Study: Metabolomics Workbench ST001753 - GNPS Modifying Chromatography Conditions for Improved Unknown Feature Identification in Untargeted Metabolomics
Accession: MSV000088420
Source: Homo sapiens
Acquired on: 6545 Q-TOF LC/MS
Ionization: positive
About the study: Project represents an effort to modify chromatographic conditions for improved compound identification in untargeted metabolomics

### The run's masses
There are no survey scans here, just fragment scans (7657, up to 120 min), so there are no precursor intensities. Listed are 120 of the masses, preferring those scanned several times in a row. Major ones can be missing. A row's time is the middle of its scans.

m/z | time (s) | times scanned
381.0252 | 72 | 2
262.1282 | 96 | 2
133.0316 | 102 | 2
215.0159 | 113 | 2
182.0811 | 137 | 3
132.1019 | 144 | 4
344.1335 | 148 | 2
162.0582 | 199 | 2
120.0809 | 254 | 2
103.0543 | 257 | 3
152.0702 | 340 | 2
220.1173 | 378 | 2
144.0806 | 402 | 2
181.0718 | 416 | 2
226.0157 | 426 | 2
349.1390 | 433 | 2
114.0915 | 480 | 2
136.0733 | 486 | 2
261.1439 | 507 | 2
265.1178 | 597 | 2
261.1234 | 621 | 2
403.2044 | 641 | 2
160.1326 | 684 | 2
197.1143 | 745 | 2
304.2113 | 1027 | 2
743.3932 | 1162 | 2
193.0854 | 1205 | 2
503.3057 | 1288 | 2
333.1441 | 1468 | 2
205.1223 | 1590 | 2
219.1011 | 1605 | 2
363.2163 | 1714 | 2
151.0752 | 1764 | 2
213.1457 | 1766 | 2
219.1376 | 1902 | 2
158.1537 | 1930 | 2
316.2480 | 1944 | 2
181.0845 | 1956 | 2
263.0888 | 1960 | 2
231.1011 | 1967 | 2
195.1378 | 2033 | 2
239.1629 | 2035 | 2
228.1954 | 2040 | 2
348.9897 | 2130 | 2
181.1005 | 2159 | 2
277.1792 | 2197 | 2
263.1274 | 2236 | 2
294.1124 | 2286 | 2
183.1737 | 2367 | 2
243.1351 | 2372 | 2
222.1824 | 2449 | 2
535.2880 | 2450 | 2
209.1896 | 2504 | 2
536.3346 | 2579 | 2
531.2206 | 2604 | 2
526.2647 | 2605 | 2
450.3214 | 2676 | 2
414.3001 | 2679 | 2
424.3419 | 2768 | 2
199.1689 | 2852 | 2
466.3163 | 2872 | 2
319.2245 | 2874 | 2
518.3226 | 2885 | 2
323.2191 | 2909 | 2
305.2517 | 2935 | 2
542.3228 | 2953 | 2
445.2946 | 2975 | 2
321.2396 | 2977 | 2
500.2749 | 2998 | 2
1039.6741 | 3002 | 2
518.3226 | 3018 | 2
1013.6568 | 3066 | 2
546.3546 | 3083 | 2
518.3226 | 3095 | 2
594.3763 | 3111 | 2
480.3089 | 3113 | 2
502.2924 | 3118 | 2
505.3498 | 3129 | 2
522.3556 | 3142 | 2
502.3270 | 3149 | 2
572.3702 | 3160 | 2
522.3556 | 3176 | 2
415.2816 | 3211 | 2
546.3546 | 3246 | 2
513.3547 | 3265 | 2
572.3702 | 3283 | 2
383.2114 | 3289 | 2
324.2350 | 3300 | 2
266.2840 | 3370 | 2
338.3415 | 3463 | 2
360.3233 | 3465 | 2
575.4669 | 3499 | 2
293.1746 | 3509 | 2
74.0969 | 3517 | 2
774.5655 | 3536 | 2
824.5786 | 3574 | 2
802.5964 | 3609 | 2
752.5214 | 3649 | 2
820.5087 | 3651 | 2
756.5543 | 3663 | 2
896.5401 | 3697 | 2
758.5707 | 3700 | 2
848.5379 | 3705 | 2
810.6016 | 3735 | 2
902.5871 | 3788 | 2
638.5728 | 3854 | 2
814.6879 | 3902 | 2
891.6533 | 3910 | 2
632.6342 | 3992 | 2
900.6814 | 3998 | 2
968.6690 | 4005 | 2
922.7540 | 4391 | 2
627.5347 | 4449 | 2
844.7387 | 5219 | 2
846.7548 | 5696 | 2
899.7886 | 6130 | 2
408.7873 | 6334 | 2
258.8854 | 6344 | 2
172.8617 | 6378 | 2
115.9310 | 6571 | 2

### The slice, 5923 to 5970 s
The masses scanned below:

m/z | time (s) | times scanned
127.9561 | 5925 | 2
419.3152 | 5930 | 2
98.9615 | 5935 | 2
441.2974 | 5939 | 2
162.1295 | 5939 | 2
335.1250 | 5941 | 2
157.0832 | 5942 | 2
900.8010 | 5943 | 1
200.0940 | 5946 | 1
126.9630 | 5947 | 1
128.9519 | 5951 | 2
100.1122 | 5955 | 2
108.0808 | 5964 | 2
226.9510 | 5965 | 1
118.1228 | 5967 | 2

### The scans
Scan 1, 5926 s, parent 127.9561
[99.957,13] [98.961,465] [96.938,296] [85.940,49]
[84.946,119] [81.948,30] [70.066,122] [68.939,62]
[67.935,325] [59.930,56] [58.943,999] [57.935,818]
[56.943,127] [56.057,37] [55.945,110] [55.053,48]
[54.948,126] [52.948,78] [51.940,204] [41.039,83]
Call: Likely inorganic or metal-containing ion. Estimated probability 0.80.

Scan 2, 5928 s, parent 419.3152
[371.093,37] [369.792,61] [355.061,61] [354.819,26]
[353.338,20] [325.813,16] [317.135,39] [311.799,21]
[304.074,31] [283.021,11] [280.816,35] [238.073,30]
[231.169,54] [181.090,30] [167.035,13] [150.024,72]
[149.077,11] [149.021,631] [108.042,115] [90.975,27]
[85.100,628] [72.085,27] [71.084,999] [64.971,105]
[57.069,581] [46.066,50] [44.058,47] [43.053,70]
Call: Best ion formula, uncertain: C26H43O4+. This spectrum alone may not be enough to confirm it.

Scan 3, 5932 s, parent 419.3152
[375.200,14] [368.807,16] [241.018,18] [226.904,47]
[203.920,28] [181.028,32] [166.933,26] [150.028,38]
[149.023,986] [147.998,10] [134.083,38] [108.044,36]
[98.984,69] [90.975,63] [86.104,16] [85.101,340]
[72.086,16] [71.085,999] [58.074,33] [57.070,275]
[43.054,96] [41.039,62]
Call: Ranked ion formulas (unconfirmed): C26H43O4+, score 0.73. The first would be C26H42O4 as [M+H]+. If C26H43O4+: peaks explained: 149.023 C8H5O3+, 85.101 C6H13+, 71.085 C5H11+, 57.070 C4H9+, 43.054 C3H7+, 41.039 C3H5+. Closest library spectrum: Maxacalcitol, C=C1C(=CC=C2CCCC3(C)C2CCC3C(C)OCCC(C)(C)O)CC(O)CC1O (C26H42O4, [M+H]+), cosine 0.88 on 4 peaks; too weak to name it.

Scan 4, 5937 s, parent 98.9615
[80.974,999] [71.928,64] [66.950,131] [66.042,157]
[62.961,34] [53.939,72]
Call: Likely inorganic or metal-containing ion. Estimated probability 0.80.

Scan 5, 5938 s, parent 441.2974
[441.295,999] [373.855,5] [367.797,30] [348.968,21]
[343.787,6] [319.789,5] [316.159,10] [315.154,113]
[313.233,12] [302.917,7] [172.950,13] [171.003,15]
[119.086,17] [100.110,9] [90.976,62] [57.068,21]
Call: Likely formula C26H42O4 ([M+Na]+, ion C26H42NaO4+).

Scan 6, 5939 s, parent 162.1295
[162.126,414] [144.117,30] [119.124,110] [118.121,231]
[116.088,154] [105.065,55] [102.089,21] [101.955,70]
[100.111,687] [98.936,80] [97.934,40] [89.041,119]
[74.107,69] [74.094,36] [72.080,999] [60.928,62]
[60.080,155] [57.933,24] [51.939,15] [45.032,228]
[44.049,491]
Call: Neutral losses: C2H6O to 116.088. Small ions: 72.080 C4H10N+, 44.049 C2H6N+.

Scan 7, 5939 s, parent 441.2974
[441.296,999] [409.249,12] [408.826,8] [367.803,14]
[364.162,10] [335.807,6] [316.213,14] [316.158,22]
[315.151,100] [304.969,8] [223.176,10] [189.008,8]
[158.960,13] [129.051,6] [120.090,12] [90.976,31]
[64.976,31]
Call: Best ion formula, uncertain: C26H42NaO4+. A better scan would help confirm this.

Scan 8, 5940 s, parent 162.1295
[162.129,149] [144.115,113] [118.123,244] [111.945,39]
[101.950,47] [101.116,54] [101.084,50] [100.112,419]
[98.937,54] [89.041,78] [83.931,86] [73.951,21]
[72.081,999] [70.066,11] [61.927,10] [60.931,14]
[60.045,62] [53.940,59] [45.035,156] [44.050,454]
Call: Small ions: 100.112 C6H14N+, 44.050 C2H6N+.

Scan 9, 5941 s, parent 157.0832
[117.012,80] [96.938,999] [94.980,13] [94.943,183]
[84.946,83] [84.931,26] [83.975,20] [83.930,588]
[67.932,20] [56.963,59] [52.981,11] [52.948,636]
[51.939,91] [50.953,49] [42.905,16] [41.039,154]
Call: Likely inorganic or metal-containing ion. Estimated probability 0.80.

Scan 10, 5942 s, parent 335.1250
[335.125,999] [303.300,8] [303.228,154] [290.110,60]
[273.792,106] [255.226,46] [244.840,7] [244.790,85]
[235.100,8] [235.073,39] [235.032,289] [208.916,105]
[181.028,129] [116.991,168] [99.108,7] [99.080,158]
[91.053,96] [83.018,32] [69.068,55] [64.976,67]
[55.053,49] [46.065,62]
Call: Small ions: 55.053 C4H7+, 46.065 C2H8N+.

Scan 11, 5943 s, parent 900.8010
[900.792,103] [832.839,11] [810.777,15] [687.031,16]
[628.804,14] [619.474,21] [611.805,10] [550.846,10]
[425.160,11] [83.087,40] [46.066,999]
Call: Best ion formula, uncertain: C57H106NO6+. Estimated probability 0.79. Likely class: Glycerolipids.

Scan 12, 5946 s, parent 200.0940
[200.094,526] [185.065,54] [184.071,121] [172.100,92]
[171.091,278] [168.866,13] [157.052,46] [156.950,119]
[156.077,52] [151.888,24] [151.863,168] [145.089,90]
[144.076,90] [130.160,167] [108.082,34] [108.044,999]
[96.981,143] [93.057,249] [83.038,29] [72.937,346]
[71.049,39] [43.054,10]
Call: Small ions: 171.091 C11H11N2+.

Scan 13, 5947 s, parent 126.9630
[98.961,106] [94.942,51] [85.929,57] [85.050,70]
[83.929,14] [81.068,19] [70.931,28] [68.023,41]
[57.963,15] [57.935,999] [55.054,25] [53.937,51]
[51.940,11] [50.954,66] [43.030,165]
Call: Likely inorganic or metal-containing ion. Estimated probability 0.80.

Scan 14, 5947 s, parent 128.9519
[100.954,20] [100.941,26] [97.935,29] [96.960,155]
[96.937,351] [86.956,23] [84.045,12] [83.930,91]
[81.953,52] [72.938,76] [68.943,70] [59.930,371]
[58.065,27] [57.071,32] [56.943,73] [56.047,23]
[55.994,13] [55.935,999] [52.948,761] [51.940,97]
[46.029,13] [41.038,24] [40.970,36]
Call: Likely inorganic or metal-containing ion. Estimated probability 0.80.

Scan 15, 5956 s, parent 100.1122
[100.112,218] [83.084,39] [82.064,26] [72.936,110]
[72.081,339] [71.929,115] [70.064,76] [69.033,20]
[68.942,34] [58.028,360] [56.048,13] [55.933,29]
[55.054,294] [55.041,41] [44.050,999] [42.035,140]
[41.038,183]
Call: Likely formula C6H13N ([M+H]+, ion C6H14N+). Estimated probability 0.97.
Candidates for C6H13N [M+H]+, with the chance of each: CC1CCCCN1 (0.13); Cyclohexylamine, NC1CCCCC1 (0.06); 2,5-dimethylpyrrolidine, CC1CCC(C)N1 (0.03); none of these (0.78)
Peaks: 100.112 = C6H14N+ (precursor); 72.081 = C4H10N+ (C2H4 lost); 55.054 = C4H7+ (C2H7N lost); 44.050 = C2H6N+ (C4H8 lost); 42.035 = C2H4N+ (C4H10 lost); 41.038 = C3H5+ (C3H9N lost)

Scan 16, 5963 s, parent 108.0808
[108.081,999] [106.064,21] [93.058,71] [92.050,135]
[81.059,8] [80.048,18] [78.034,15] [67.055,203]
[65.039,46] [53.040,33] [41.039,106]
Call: Putatively 2,6-Dimethylpyridine (C7H9N, [M+H]+): Cc1cccc(C)n1. (Organoheterocyclic compounds / Pyridines and derivatives).
Peaks: 108.081 = C7H10N+ (precursor); 93.058 = C6H7N+•; 92.050 = C6H6N+ (CH4 lost); 80.048 = C5H6N+ (C2H4 lost); 67.055 = C5H7+ (C2H3N lost); 65.039 = C5H5+ (C2H5N lost); 41.039 = C3H5+ (C4H5N lost)

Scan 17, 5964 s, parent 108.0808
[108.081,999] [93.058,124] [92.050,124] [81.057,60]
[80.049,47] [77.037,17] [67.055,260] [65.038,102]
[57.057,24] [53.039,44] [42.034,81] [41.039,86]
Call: [M+H]+ of 2,6-Dimethylpyridine (C7H9N); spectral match. c1ccc(C)nc1C. Belongs to Organoheterocyclic compounds / Pyridines and derivatives.
Peaks: 108.081 = C7H10N+ (precursor); 93.058 = C6H7N+•; 92.050 = C6H6N+ (CH4 lost); 80.049 = C5H6N+ (C2H4 lost); 67.055 = C5H7+ (C2H3N lost); 65.038 = C5H5+ (C2H5N lost); 42.034 = C2H4N+ (C5H6 lost); 41.039 = C3H5+ (C4H5N lost)

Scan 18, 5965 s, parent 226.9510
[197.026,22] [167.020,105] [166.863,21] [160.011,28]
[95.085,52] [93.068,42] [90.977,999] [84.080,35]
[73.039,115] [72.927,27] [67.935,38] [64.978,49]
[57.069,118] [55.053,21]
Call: Not annotated.

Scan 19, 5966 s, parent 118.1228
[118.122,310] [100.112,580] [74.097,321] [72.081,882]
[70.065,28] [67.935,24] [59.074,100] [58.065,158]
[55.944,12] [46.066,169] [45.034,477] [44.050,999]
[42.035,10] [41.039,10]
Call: Neutral formula C6H15NO ([M+H]+); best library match N,N-Diethylethanolamine, SMILES CCN(CC)CCO. Belongs to Organic nitrogen compounds > Organonitrogen compounds.
Peaks: 118.122 = C6H16NO+ (precursor); 100.112 = C6H14N+ (H2O lost); 74.097 = C4H12N+ (C2H4O lost); 72.081 = C4H10N+ (C2H6O lost); 70.065 = C4H8N+; 58.065 = C3H8N+ (C3H8O lost); 46.066 = C2H8N+ (C4H8O lost); 45.034 = C2H5O+ (C4H11N lost); 44.050 = C2H6N+ (C4H10O lost)

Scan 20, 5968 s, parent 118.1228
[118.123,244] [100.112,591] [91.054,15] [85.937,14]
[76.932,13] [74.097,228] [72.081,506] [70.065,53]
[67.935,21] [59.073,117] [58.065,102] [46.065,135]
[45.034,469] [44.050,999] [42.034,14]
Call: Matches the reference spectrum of N,N-Diethylethanolamine. Formula C6H15NO, ion [M+H]+, structure CCN(CC)CCO. Class: Organic nitrogen compounds > Organonitrogen compounds.
Peaks: 118.123 = C6H16NO+ (precursor); 100.112 = C6H14N+ (H2O lost); 74.097 = C4H12N+ (C2H4O lost); 72.081 = C4H10N+ (C2H6O lost); 70.065 = C4H8N+; 58.065 = C3H8N+ (C3H8O lost); 46.065 = C2H8N+ (C4H8O lost); 45.034 = C2H5O+ (C4H11N lost); 44.050 = C2H6N+ (C4H10O lost)

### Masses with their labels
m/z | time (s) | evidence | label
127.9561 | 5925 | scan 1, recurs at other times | probably an inorganic or metal-containing ion (perhaps background, or a peak's tail)
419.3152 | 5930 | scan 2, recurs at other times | tentatively C26H43O4+ (perhaps background, or a peak's tail)
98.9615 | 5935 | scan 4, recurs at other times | probably an inorganic or metal-containing ion (perhaps background, or a peak's tail)
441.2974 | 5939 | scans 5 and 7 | probably C26H42O4 [M+Na]+
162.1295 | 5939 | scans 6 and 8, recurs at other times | no label (perhaps background, or a peak's tail)
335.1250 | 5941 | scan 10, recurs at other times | no label (perhaps background, or a peak's tail)
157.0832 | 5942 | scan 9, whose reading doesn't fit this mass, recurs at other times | no label (perhaps background, or a peak's tail)
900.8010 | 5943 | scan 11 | tentatively C57H106NO6+
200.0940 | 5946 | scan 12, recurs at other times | no label (perhaps background, or a peak's tail)
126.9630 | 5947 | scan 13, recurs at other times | probably an inorganic or metal-containing ion (perhaps background, or a peak's tail)
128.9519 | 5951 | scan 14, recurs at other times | probably an inorganic or metal-containing ion (perhaps background, or a peak's tail)
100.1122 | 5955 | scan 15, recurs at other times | probably C6H13N [M+H]+ (perhaps background, or a peak's tail)
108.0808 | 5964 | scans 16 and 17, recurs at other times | putatively 2,6-Dimethylpyridine, C7H9N [M+H]+, usually a lab contaminant (perhaps background, or a peak's tail)
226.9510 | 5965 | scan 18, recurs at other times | no label (perhaps background, or a peak's tail)
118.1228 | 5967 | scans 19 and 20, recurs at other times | putatively N,N-Diethylethanolamine, C6H15NO [M+H]+, usually a lab contaminant (perhaps background, or a peak's tail)